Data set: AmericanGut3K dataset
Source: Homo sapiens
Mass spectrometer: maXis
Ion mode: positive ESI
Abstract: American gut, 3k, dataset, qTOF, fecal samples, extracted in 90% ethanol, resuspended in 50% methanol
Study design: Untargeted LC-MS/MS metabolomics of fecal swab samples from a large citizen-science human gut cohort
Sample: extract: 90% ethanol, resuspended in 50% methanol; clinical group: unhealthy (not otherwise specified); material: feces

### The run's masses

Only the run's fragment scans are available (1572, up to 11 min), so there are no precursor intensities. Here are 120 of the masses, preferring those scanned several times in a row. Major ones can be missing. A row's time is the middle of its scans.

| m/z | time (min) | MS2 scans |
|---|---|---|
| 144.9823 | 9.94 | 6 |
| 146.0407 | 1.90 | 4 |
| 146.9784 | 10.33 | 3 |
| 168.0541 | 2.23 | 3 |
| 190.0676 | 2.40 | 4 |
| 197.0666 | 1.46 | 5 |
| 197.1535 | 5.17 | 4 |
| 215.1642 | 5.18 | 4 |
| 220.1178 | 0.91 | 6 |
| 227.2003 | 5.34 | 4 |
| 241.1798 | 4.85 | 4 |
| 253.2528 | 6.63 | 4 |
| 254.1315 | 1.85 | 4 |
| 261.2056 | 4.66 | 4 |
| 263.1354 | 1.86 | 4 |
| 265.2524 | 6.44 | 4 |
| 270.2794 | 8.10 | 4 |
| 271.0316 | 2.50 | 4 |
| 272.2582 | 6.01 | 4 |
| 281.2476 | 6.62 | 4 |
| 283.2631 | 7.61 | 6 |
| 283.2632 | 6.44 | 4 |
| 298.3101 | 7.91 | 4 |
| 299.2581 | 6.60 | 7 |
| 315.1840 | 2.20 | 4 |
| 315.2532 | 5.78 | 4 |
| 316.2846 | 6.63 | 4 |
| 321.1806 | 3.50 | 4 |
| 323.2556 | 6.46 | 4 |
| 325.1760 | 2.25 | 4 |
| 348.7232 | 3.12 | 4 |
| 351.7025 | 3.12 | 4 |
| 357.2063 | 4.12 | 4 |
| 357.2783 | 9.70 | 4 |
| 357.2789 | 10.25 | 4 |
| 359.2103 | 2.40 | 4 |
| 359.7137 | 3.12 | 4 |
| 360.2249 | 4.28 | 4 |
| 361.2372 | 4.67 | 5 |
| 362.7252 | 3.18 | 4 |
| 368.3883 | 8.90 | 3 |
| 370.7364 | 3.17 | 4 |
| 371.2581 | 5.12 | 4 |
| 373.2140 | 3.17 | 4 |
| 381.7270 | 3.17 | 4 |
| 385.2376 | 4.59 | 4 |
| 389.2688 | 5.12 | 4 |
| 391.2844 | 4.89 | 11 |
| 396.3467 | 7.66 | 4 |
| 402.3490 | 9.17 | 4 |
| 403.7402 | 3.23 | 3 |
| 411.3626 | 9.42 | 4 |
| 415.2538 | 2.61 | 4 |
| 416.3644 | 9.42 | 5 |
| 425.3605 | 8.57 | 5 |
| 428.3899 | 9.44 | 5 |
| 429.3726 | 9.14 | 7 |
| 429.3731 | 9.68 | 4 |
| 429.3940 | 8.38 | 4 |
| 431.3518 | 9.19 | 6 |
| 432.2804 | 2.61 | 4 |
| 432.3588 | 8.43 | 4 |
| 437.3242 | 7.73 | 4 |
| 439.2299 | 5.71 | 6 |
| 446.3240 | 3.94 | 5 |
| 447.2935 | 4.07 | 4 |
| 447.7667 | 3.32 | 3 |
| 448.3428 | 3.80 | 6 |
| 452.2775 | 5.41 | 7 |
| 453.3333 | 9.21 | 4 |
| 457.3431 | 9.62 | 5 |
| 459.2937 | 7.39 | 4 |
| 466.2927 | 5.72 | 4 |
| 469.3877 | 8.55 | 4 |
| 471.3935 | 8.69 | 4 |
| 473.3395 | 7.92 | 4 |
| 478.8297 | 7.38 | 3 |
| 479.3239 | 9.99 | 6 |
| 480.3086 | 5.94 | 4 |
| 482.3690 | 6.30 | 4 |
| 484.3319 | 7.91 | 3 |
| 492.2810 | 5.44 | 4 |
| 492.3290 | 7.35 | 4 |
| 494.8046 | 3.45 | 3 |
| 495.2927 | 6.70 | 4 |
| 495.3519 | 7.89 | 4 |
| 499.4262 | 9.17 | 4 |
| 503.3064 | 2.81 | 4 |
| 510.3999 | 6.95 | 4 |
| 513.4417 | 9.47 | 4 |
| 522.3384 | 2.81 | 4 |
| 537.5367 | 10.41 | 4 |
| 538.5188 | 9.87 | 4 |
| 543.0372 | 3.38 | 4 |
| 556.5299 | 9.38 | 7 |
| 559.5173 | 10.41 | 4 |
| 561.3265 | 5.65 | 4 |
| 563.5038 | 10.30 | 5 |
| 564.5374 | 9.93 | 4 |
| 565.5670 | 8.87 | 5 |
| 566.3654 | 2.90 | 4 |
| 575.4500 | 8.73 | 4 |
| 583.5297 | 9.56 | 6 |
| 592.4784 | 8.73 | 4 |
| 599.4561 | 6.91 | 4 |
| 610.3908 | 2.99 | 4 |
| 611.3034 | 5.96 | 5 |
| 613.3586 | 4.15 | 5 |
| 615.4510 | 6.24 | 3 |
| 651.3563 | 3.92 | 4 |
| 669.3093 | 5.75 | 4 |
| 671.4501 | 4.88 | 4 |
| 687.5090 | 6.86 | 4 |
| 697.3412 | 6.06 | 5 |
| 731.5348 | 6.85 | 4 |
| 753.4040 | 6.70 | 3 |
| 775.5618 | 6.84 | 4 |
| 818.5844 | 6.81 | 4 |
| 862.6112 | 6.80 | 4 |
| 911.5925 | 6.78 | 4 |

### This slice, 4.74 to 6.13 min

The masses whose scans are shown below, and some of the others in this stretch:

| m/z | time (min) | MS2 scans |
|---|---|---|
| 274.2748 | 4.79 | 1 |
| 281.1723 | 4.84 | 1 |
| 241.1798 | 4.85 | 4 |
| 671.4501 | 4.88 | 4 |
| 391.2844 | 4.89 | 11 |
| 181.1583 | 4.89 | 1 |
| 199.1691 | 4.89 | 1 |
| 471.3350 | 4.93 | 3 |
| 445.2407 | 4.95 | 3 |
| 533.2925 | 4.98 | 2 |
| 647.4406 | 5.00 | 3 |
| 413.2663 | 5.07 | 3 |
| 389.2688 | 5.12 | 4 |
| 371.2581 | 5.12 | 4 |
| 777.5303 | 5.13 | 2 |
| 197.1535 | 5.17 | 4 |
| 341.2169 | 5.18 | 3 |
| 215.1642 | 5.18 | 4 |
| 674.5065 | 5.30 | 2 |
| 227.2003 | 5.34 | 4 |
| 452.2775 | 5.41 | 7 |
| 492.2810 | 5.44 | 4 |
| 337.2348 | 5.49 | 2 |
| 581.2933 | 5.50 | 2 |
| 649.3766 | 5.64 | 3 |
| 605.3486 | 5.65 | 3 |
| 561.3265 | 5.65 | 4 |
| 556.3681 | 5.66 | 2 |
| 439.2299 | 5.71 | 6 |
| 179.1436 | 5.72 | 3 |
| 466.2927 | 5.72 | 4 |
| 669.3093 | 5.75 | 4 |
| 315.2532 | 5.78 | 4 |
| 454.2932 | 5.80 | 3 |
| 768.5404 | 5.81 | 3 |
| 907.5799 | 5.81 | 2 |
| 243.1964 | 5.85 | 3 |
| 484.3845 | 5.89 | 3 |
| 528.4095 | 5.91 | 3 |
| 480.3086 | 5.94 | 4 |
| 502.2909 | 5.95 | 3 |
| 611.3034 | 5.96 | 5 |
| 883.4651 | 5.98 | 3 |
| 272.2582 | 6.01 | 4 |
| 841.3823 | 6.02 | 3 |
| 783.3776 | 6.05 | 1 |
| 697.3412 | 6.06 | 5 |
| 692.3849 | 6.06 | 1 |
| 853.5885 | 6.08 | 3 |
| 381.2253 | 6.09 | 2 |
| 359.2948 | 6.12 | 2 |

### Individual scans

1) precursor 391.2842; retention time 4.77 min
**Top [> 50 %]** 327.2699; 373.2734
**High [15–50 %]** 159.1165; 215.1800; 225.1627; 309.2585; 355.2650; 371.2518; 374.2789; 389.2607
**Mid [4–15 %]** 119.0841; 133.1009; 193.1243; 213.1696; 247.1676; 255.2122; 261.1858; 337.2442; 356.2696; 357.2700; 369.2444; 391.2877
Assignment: Composition C24H39O4+; not identified further. This scan alone may not settle the call.

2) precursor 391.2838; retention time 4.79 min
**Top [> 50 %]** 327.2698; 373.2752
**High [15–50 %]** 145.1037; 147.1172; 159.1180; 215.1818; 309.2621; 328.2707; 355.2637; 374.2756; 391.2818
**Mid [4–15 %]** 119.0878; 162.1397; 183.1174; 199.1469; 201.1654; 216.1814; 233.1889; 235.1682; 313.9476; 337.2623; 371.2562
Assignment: Composition C24H39O4+; not identified further.

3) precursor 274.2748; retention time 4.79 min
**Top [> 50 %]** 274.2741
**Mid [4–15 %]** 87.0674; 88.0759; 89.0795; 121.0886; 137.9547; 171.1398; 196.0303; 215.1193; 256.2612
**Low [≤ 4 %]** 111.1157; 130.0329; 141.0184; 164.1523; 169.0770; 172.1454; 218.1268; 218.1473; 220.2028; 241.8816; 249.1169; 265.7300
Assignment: Best ion formula, uncertain: C16H36NO2+. This scan alone may not settle the call.

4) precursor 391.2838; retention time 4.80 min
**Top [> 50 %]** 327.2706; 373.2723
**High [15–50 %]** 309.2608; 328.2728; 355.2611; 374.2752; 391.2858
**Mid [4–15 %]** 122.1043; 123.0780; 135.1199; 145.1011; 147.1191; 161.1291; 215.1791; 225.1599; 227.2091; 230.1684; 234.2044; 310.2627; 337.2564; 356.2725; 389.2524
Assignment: Composition C24H39O4+; not identified further. This scan alone may not settle the call.

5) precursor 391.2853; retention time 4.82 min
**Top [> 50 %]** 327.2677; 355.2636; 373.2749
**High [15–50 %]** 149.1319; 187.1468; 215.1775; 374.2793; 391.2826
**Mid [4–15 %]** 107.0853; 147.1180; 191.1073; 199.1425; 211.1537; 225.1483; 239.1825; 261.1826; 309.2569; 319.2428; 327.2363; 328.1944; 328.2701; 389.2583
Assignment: Best ion formula, uncertain: C24H39O4+.

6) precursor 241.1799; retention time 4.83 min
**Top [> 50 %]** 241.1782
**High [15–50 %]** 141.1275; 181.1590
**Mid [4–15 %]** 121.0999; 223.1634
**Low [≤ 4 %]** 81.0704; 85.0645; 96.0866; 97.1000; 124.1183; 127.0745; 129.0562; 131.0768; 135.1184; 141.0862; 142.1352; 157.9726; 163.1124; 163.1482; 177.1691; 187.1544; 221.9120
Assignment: Best ion formula, uncertain: C14H25O3+.
Assigned peaks: 241.1782 C14H25O3+ precursor; 181.1590 C12H21O+ (C2H4O2 lost); 163.1482 C12H19+ (C2H6O3 lost); 141.1275 C9H17O+; 127.0745 C7H11O2+; 121.0999 C9H13+; 97.1000 C7H13+; 85.0645 C5H9O+; 81.0704 C6H9+
Ranked candidates for C14H24O3 [M+H]+: 4-(3-hydroxy-2,3-dimethylcyclopentyl)pent-4-enyl acetate, C=C(CCCOC(C)=O)C1CCC(C)(O)C1C 0.10; something else 0.90

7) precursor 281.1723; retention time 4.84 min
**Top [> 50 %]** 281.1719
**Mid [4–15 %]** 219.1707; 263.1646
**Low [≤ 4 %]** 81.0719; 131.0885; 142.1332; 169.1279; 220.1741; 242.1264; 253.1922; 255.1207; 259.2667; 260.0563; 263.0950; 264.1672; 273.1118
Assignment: Best ion formula, uncertain: C14H26NaO4+. This scan alone may not settle the call.

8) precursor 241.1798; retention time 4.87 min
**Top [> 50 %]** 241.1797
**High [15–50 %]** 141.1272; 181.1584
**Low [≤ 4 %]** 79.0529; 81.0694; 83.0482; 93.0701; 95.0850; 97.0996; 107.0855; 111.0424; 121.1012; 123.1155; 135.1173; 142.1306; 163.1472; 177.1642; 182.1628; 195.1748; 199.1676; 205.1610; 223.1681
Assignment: Likely formula C14H24O3 ([M+H]+, ion C14H25O3+).
Assigned peaks: 241.1797 C14H25O3+ precursor; 223.1681 C14H23O2+ (H2O lost); 199.1676 C12H23O2+ (C2H2O lost); 181.1584 C12H21O+ (C2H4O2 lost); 177.1642 C13H21+ (CH2O2 + H2O lost); 163.1472 C12H19+ (C2H6O3 lost); 141.1272 C9H17O+; 135.1173 C10H15+; 123.1155 C9H15+; 121.1012 C9H13+; 95.0850 C7H11+; 93.0701 C7H9+; 81.0694 C6H9+
Ranked candidates for C14H24O3 [M+H]+: CCCCCCCCC(=O)CC1CCC(=O)O1 (in silico) 0.19; something else 0.81

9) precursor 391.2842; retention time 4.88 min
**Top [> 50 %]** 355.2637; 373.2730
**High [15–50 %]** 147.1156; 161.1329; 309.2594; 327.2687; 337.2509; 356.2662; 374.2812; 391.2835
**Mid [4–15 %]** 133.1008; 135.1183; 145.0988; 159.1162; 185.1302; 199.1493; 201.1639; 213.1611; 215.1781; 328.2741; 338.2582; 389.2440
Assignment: Tentatively 12-Ketolithocholic acid, CC(CCC(=O)O)C1CCC2C3CCC4CC(O)CCC4(C)C3CC(=O)C12C (C24H38O4, [M+H]+).

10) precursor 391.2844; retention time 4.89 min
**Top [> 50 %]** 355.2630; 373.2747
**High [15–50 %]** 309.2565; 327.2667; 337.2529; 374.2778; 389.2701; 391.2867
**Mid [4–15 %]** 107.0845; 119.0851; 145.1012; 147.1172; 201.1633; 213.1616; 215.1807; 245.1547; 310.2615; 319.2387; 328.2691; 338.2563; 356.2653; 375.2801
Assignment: Composition C24H39O4+; not identified further. This scan alone may not settle the call.

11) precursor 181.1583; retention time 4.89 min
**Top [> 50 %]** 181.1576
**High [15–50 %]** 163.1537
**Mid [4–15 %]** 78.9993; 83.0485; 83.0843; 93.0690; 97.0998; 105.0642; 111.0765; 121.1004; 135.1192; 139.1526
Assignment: Composition C12H21O+; not identified further. This scan alone may not settle the call.

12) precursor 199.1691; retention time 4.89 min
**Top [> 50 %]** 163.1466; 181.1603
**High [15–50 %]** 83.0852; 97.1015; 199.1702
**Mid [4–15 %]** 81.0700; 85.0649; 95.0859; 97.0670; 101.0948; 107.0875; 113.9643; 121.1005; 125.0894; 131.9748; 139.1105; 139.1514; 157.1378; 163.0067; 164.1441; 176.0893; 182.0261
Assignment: Tentatively 5-Dodecanolide, CCCCCCCC1CCCC(=O)O1 (C12H22O2, [M+H]+). This scan alone may not settle the call.
Assigned peaks: 199.1702 C12H23O2+ precursor; 163.1466 C12H19+ (2 H2O lost); 139.1105 C9H15O+ (C3H8O lost); 121.1005 C9H13+; 101.0948 C6H13O+ (C6H10O lost); 97.1015 C7H13+; 95.0859 C7H11+; 85.0649 C5H9O+; 83.0852 C6H11+; 81.0700 C6H9+
Ranked candidates for C12H22O2 [M+H]+: 5-Dodecanolide, CCCCCCCC1CCCC(=O)O1 0.66; gamma-Dodecalactone, CCCCCCCCC1CCC(=O)O1 0.04; 7-Hexyloxepan-2-one, CCCCCCC1CCCCC(=O)O1 0.04; something else 0.26

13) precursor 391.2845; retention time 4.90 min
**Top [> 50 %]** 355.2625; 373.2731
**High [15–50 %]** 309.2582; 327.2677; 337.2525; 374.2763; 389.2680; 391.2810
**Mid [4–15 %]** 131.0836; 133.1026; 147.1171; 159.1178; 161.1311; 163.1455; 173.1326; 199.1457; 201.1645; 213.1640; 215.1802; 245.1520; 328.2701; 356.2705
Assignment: Tentatively 12-Ketolithocholic acid, CC(CCC(=O)O)C1CCC2C3CCC4CC(O)CCC4(C)C3CC(=O)C12C (C24H38O4, [M+H]+).
Assigned peaks: 391.2810 C24H39O4+ precursor; 373.2731 C24H37O3+ (H2O lost); 356.2705 C24H36O2+•; 355.2625 C24H35O2+ (2 H2O lost); 337.2525 C24H33O+ (3 H2O lost); 327.2677 C23H35O+ (CH2O2 + H2O lost); 245.1520 C16H21O2+; 213.1640 C16H21+; 173.1326 C13H17+; 161.1311 C12H17+; 147.1171 C11H15+
Ranked candidates for C24H38O4 [M+H]+: 12-Ketolithocholic acid, CC(CCC(=O)O)C1CCC2C3CCC4CC(O)CCC4(C)C3CC(=O)C12C 0.58; CC(CCC(=O)O)C1CCC2C3CCC4CCCCC4(C)C3C(=O)C(O)C12C 0.07; 3beta-Hydroxy-11-oxo-5beta-cholan-24-oic Acid, CC(CCC(=O)O)C1CCC2C3CCC4CC(O)CCC4(C)C3C(=O)CC12C 0.04; 3a,7k-chenodeoxy-cholic-acid, CC(CCC(=O)O)C1CCC2C3C(=O)CC4CC(O)CCC4(C)C3CCC12C 0.04; 7beta-Hydroxy-12-oxo-5beta-cholan-24-oic Acid, CC(CCC(=O)O)C1CCC2C3C(O)CC4CCCCC4(C)C3CC(=O)C12C 0.04; something else 0.23

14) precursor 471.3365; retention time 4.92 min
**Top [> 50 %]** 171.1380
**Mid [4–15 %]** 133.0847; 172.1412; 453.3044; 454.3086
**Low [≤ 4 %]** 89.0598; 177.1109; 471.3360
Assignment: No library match. Tentative formulas, best first: C24H47N4O3S+, score 0.47. By mass alone: 171.1380 C10H19O2+.

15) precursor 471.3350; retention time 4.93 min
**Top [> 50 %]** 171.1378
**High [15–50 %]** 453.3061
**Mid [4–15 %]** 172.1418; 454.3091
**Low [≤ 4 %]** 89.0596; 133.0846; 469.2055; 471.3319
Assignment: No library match. Tentative formulas, best first: C24H47N4O3S+, score 0.25. By mass alone: 171.1378 C10H19O2+.

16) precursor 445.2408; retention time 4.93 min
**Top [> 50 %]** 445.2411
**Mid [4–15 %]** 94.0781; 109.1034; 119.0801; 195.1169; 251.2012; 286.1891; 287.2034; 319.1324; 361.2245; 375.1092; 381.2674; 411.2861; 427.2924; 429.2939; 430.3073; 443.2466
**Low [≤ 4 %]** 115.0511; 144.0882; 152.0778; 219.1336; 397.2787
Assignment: Composition C20H38NaO9+; not identified further. This scan alone may not settle the call.

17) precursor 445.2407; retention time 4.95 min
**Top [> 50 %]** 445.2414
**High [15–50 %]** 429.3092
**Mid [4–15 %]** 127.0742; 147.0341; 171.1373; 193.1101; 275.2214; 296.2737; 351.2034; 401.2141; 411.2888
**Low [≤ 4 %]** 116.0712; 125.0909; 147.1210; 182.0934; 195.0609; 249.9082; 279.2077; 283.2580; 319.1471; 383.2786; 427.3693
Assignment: Composition C20H38NaO9+; not identified further. This scan alone may not settle the call.

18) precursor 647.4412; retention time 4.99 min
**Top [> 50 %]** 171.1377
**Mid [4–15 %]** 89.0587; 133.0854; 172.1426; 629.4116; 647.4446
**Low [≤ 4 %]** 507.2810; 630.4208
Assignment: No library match. Formula: undetermined. By mass alone: 171.1377 C10H19O2+, 133.0854 C6H13O3+.

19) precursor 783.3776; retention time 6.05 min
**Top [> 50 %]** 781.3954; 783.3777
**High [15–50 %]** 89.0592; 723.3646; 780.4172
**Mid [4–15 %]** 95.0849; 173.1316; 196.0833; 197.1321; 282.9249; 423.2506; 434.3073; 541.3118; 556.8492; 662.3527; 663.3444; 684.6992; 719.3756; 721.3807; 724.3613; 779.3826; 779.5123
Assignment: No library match. Formula: undetermined. By mass alone: 173.1316 C13H17+, 95.0849 C7H11+, 89.0592 C4H9O2+. Often a marker: 89.0592 (polyethylene glycol unit); isomers are possible.

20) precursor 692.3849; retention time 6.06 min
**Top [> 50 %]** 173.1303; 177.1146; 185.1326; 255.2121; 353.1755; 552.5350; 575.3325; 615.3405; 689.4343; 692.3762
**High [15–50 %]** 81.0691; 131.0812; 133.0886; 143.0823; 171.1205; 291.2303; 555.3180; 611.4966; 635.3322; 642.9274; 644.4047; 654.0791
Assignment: Best ion formula, uncertain: C33H58NO14+. This scan alone may not settle the call.

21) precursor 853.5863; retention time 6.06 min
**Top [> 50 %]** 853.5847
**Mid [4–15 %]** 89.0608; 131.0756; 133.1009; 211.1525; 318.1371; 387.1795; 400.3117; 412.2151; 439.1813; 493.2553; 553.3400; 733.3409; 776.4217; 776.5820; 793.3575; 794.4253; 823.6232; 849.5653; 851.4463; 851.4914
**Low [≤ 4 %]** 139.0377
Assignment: Best ion formula, uncertain: C42H86NaO15+. Another ion of the same compound would help confirm this.

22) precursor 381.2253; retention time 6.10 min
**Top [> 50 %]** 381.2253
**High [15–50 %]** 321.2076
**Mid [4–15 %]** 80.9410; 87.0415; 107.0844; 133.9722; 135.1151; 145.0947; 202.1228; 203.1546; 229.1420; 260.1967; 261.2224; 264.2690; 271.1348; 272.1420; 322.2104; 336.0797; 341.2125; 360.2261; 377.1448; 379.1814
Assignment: Best ion formula, uncertain: C19H34NaO6+. This scan alone may not settle the call.

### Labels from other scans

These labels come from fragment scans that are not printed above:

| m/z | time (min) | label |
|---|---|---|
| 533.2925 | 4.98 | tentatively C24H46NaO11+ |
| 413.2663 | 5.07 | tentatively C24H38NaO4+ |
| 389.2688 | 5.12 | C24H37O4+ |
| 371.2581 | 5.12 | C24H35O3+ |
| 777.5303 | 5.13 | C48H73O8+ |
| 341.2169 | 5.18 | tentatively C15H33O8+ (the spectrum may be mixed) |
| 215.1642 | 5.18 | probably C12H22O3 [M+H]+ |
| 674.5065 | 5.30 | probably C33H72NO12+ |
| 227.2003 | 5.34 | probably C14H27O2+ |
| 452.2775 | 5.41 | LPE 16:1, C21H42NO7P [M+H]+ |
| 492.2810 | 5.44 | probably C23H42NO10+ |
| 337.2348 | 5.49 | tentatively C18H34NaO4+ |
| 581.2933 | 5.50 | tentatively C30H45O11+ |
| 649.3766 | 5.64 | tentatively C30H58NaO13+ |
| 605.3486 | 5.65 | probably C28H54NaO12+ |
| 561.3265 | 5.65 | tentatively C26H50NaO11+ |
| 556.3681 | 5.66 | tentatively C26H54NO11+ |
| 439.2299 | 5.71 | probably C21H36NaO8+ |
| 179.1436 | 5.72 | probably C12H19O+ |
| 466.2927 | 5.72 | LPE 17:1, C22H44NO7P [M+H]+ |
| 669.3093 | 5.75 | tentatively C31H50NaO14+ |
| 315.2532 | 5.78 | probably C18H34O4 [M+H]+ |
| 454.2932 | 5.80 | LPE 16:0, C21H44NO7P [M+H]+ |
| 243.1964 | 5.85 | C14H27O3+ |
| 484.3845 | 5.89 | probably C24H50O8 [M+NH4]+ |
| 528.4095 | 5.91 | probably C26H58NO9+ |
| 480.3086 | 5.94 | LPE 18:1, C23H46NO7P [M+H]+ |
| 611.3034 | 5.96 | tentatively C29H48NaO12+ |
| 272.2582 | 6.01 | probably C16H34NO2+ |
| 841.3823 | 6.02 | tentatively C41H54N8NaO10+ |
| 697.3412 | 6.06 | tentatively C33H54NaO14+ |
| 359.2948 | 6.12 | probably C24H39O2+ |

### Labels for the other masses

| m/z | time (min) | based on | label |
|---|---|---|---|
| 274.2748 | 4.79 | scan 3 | tentatively C16H36NO2+ |
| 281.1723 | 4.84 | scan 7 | tentatively C14H26NaO4+ |
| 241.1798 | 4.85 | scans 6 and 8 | probably C14H24O3 [M+H]+ |
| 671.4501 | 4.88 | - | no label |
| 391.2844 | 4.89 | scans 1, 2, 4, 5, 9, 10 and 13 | tentatively 12-Ketolithocholic acid, C24H38O4 [M+H]+ |
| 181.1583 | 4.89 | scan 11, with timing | probably [M+H-H2O]+ of the molecule that gives 199.1691 (tentatively 5-Dodecanolide) |
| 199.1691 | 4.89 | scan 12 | tentatively 5-Dodecanolide, C12H22O2 [M+H]+ |
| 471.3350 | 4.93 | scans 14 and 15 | no label |
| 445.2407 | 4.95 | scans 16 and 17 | probably C20H38NaO9+ |
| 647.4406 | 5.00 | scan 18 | no label |
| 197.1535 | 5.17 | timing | probably [M+H-H2O]+ of the molecule that gives 215.1642 (C12H22O3) |
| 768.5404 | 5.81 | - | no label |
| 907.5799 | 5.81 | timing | probably [2M+H]+ of the molecule that gives 454.2932 (LPE 16:0) |
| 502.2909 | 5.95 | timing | probably [M+Na]+ of the molecule that gives 480.3086 (LPE 18:1) |
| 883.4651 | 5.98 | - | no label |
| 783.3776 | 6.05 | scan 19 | no label |
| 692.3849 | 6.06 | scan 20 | tentatively C33H58NO14+ |
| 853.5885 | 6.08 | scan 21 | tentatively C42H86NaO15+ |
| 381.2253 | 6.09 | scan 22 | tentatively C19H34NaO6+ |

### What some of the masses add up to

- At 4.89 min, 2 masses probably come from one molecule, tentatively 5-Dodecanolide (C12H22O2): 199.1691 [M+H]+ and 181.1583 [M+H-H2O]+.
- At 5.18 min, 2 masses probably come from one molecule, C12H22O3: 215.1642 [M+H]+ and 197.1535 [M+H-H2O]+.
- At 5.80 min, 2 masses probably come from one molecule, LPE 16:0 (C21H44NO7P): 454.2932 [M+H]+ and 907.5799 [2M+H]+.
- At 5.94 min, 2 masses probably come from one molecule, LPE 18:1 (C23H46NO7P): 480.3086 [M+H]+ and 502.2909 [M+Na]+.